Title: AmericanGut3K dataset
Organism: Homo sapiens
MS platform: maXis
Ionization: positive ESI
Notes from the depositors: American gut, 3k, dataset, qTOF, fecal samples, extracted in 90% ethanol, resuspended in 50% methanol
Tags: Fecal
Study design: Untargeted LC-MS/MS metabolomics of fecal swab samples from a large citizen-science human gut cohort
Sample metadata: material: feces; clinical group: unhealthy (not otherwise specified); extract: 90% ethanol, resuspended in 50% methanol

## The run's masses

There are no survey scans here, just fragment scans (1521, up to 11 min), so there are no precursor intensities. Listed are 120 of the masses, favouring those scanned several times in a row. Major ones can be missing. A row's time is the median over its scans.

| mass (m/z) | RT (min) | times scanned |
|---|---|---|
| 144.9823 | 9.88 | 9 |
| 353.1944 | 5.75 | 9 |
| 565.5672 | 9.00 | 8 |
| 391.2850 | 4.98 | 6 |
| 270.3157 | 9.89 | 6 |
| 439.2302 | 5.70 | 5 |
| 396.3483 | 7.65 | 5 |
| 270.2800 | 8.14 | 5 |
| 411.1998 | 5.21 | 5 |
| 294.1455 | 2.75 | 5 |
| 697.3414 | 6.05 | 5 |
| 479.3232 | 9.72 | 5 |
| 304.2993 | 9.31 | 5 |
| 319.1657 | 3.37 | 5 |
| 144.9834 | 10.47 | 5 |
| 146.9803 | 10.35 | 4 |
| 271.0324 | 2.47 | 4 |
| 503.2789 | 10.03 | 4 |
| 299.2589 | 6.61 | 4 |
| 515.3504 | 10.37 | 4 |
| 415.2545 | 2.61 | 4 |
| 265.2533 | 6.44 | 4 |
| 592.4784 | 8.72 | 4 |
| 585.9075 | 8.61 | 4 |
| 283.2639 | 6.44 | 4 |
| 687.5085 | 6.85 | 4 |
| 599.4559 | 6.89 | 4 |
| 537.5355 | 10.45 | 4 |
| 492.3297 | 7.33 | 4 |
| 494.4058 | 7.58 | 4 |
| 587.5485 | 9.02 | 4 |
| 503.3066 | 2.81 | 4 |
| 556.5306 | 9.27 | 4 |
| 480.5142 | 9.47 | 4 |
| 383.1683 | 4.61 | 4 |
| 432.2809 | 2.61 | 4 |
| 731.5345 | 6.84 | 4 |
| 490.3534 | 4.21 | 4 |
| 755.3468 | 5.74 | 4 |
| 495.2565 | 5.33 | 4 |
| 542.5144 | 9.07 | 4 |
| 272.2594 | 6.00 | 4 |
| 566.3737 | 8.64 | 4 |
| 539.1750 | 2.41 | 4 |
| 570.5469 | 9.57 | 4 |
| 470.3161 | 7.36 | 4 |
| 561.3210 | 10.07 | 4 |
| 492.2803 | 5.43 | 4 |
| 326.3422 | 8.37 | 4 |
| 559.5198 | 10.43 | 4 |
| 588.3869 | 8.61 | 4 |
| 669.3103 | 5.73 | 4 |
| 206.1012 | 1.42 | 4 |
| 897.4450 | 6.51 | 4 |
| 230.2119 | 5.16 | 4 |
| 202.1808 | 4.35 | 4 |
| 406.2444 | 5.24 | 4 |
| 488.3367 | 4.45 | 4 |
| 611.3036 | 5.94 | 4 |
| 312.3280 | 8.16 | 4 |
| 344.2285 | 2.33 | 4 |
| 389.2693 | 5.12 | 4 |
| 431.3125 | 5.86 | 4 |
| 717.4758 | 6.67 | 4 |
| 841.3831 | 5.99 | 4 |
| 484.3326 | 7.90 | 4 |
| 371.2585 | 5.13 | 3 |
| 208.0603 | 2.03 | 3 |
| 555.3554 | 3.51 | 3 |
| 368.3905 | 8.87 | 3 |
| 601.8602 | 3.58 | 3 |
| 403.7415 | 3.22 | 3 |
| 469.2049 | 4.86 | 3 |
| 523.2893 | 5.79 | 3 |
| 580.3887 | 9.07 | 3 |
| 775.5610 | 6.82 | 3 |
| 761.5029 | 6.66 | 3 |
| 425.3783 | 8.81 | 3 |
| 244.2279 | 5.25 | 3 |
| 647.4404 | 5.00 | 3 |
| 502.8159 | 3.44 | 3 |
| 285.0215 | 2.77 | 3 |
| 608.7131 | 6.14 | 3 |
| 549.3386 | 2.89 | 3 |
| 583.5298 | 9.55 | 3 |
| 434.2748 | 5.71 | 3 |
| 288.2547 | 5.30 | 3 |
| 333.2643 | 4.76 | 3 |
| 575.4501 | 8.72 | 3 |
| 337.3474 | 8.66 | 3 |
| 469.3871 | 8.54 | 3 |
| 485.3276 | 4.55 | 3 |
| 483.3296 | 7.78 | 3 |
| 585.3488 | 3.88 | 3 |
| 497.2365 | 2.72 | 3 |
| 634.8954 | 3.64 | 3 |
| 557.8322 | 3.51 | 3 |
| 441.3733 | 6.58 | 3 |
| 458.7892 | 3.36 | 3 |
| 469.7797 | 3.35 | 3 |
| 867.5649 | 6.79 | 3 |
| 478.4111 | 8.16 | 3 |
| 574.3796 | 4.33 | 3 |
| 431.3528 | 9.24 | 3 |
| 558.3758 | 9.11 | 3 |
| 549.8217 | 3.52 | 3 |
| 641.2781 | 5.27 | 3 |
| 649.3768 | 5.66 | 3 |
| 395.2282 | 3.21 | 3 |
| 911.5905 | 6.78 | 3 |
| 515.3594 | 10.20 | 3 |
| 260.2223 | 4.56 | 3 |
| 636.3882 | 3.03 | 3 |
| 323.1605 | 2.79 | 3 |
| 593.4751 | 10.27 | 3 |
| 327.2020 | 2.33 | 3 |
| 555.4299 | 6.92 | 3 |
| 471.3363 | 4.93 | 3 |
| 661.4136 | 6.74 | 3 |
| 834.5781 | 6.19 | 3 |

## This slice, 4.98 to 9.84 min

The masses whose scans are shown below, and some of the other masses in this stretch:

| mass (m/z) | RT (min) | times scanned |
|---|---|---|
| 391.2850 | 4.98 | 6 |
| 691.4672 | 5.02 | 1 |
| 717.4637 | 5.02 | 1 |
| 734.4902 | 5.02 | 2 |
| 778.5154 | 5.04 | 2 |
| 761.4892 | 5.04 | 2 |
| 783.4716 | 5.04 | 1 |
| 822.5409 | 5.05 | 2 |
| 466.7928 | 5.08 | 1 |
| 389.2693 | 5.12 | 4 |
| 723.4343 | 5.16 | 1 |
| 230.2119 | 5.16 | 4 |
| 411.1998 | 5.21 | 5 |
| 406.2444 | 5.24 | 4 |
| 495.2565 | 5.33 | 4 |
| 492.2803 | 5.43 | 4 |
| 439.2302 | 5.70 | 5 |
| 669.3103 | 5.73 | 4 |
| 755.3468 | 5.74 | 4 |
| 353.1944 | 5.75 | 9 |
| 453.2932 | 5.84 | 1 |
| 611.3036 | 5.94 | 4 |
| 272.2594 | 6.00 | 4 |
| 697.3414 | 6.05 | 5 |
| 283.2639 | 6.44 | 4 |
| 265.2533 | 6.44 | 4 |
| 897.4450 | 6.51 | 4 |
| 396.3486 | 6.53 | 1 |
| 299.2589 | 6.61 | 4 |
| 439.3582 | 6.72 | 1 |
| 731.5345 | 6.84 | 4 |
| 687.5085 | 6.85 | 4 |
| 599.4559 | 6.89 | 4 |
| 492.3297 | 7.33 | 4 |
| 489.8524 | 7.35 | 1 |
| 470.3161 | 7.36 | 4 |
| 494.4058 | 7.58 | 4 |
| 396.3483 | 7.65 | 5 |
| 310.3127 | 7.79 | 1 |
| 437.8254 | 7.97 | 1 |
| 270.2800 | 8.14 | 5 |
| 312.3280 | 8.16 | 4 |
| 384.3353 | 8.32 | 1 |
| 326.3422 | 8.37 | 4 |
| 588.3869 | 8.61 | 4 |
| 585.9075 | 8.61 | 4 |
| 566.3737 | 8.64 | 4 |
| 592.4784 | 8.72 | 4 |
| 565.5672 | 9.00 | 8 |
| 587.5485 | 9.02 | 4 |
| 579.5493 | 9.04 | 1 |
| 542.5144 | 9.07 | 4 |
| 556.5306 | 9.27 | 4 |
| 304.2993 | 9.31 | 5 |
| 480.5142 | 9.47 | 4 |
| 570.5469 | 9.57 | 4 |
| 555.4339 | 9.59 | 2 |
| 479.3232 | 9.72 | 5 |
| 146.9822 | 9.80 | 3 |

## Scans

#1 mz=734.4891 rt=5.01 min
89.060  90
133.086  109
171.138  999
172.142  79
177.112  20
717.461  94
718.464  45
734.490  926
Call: [M+NH4]+ of C34H68O15, probably CCCCCCCC(=O)OCCOCCOCCOCCOCCOCCOCCOCCOCCOCCOCCOCCOCCO. Confidence 0.74. Likely class: Fatty Acyls.
Peaks:
  89.060 C4H9O2+
  171.138 C10H19O2+
  717.461 C34H69O15+ (NH3 lost)
  734.490 C34H72NO15+ precursor
Ranked candidates for C34H68O15 [M+NH4]+:
  CCCCCCCC(=O)OCCOCCOCCOCCOCCOCCOCCOCCOCCOCCOCCOCCOCCO: 0.74
  CCCCC(CC)C(=O)OCCOCCOCCOCCOCCOCCOCCOCCOCCOCCOCCOCCOCCO: 0.04
  not listed: 0.22

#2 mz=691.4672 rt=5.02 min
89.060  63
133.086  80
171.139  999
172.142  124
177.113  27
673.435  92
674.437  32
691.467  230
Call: Tentatively CCCCCCCC(=O)OCCOCCOCCOCCOCCOCCOCCOCCOCCOCCOCCOCCO (C32H64O14, [M+NH4]+). What was isolated is the M+1 isotope of that ion. Confidence 0.64.

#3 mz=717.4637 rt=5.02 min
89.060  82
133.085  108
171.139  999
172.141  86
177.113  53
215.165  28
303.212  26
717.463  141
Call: Elutes with scan 1, and the two masses fit one molecule, C34H68O15, as [M+NH4]+ there and [M+H]+ here. So this ion is probably C34H69O15+.

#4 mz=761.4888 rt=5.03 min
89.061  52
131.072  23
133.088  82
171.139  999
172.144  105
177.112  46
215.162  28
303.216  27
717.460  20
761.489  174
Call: Ion formula probably C36H73O16+. A better scan would help confirm this.

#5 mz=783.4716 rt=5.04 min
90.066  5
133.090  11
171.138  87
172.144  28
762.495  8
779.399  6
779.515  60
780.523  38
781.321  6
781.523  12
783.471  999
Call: Tentatively CCCCCCCC(=O)OCCOCCOCCOCCOCCOCCOCCOCCOCCOCCOCCOCCOCCOCCO (C36H72O16, [M+Na]+).

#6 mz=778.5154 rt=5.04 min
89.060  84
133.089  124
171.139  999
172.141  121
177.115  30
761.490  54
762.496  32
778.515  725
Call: Appears at about the same time as scan 5, and together they fit one molecule, C36H72O16, as [M+Na]+ there and [M+NH4]+ here. The ion is then C36H76NO16+.

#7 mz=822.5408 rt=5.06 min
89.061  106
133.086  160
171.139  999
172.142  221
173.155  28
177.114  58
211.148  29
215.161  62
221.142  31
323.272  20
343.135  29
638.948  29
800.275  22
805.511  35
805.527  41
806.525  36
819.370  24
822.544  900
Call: Ion formula probably C38H80NO17+. This ion alone may not settle the call.

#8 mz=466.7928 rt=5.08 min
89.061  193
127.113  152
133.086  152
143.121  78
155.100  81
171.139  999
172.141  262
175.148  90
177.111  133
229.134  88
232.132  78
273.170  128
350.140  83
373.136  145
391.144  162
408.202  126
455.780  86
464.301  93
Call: Small ions: 89.061 C4H9O2+. Possible markers: 89.061 (polyethylene glycol unit).

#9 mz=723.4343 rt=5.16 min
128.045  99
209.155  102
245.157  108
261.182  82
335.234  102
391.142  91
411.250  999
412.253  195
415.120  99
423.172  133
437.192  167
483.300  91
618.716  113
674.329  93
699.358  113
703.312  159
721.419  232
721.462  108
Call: Not annotated.

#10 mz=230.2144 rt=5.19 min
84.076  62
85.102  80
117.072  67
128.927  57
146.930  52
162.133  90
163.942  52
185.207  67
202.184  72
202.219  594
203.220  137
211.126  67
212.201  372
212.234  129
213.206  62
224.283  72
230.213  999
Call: Precursor loses CO to 202.219, C2H4 to 202.184.

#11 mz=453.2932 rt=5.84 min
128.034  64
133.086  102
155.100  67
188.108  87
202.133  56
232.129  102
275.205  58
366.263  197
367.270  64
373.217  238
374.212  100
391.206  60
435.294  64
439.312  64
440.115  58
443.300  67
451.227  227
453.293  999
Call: Ion formula probably C22H42N2NaO6+. This ion alone may not settle the call.

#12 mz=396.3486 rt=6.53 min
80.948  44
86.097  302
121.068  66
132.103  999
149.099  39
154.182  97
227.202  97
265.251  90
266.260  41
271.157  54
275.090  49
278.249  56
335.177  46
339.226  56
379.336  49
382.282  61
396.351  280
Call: The ion is C24H46NO3+. A better scan would help confirm this. Much of the strong signal is not assigned to this ion.

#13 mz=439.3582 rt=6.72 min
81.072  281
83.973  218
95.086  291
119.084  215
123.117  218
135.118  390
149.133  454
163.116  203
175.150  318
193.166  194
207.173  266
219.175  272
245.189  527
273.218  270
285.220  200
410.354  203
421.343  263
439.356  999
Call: The ion is C30H47O2+.

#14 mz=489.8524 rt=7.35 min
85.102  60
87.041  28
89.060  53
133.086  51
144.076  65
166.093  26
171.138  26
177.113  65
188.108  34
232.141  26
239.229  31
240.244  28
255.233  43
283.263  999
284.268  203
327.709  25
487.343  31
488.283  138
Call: Small ions: 144.076 C5H10N3O2+, 89.060 C4H9O2+, 85.102 C6H13+.

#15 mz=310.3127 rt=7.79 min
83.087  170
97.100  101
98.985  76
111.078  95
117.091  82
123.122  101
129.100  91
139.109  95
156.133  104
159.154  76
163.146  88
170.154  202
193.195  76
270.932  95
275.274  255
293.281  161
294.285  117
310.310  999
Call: Precursor loses H2O + NH3 to 275.274. Small ions: 170.154 C10H20NO+, 97.100 C7H13+.

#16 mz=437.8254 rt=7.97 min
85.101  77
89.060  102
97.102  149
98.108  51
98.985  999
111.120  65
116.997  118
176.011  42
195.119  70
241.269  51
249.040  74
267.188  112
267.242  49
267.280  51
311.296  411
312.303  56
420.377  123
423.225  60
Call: Small ions: 97.102 C7H13+, 89.060 C4H9O2+, 85.101 C6H13+.

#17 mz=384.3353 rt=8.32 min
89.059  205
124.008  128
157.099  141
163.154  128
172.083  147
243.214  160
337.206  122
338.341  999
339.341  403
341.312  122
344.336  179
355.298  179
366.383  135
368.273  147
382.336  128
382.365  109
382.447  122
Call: Small ions: 163.154 C6H19N4O+, 89.059 C4H9O2+. Possible markers: 89.059 (polyethylene glycol unit).

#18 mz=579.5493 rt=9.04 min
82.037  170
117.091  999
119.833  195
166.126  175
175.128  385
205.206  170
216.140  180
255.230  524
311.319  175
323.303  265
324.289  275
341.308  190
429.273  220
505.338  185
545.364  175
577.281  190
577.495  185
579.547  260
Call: Ion formula probably C36H71N2O3+. A better scan would help confirm this.

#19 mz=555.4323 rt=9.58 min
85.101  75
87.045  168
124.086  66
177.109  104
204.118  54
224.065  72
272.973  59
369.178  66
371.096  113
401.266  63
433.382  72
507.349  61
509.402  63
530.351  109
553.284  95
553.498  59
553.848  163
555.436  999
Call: Small ions: 124.086 C6H10N3+, 85.101 C6H13+.

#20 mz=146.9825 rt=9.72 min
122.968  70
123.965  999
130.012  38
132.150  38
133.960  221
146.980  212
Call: Reads as inorganic or metal-containing ion. Confidence 0.80.

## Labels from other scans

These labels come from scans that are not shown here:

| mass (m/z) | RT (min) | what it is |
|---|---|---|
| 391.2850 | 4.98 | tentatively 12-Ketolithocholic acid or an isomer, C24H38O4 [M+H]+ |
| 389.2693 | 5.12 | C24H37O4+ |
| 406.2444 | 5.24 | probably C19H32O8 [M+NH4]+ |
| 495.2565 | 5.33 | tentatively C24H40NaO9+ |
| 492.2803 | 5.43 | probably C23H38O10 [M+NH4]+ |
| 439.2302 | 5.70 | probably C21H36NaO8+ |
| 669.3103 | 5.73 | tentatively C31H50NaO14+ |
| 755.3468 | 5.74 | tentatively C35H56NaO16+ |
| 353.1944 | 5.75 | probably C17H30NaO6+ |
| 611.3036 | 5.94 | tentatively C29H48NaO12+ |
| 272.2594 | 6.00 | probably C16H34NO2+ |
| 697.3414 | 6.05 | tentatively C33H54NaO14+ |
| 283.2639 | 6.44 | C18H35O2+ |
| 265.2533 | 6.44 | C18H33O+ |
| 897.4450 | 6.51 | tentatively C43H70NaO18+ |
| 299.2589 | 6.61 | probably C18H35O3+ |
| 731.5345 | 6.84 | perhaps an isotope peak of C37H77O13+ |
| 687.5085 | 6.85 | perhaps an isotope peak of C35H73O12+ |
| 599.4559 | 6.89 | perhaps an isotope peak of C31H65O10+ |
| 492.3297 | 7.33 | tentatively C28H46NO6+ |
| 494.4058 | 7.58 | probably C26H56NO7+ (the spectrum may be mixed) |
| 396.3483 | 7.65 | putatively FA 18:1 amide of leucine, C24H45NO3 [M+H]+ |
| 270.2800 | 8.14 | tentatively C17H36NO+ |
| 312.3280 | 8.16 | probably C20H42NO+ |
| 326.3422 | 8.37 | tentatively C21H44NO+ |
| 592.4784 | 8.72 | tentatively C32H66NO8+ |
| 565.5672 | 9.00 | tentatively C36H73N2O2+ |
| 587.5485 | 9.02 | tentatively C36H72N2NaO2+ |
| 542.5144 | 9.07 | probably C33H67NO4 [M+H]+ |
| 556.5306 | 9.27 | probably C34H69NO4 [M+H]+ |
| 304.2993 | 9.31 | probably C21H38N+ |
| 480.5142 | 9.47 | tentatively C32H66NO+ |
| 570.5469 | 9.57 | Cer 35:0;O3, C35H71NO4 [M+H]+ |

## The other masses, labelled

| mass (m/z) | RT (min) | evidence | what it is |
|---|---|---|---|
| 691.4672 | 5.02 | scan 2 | perhaps an isotope peak of C32H68NO14+ |
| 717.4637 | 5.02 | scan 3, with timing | probably [M+H]+ of the molecule that gives 734.4902 (C34H68O15), usually a lab contaminant |
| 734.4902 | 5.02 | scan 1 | likely CCCCCCCC(=O)OCCOCCOCCOCCOCCOCCOCCOCCOCCOCCOCCOCCOCCO, C34H68O15 [M+NH4]+, usually a lab contaminant |
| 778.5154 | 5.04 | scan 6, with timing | probably [M+NH4]+ of the molecule that gives 783.4716 (C36H72O16), usually a lab contaminant |
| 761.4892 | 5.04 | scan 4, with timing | probably [M+H]+ of the molecule that gives 783.4716 (C36H72O16), usually a lab contaminant |
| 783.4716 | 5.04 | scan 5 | tentatively CCCCCCCC(=O)OCCOCCOCCOCCOCCOCCOCCOCCOCCOCCOCCOCCOCCOCCO, C36H72O16 [M+Na]+, usually a lab contaminant |
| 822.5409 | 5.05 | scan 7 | tentatively C38H80NO17+, in a PEG-type series, so probably a contaminant |
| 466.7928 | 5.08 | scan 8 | unassigned |
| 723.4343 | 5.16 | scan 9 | unassigned |
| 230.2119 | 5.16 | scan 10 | unassigned |
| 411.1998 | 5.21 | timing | probably [M+Na]+ of the molecule that gives 406.2444 (C19H32O8) |
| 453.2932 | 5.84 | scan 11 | tentatively C22H42N2NaO6+ |
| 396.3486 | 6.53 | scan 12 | probably C24H46NO3+ (the spectrum may be mixed) |
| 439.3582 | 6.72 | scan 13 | probably C30H47O2+ |
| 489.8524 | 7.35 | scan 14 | unassigned |
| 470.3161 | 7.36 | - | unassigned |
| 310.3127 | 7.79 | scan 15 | unassigned |
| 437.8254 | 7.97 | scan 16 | unassigned |
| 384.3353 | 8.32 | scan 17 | unassigned |
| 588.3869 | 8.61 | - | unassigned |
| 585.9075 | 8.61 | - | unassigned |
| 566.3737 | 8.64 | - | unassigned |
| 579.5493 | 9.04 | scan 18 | tentatively C36H71N2O3+ |
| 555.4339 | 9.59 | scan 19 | unassigned |
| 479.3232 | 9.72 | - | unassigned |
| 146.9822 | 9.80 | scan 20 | probably an inorganic or metal-containing ion |

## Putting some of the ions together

- At 5.02 min, 2 masses probably come from one molecule, likely CCCCCCCC(=O)OCCOCCOCCOCCOCCOCCOCCOCCOCCOCCOCCOCCOCCO (C34H68O15), usually a lab contaminant: 734.4902 [M+NH4]+ and 717.4637 [M+H]+.
- At 5.04 min, 3 masses probably come from one molecule, tentatively CCCCCCCC(=O)OCCOCCOCCOCCOCCOCCOCCOCCOCCOCCOCCOCCOCCOCCO (C36H72O16), usually a lab contaminant: 783.4716 [M+Na]+, 761.4892 [M+H]+ and 778.5154 [M+NH4]+.
- At 5.24 min, 2 masses probably come from one molecule, C19H32O8: 406.2444 [M+NH4]+ and 411.1998 [M+Na]+.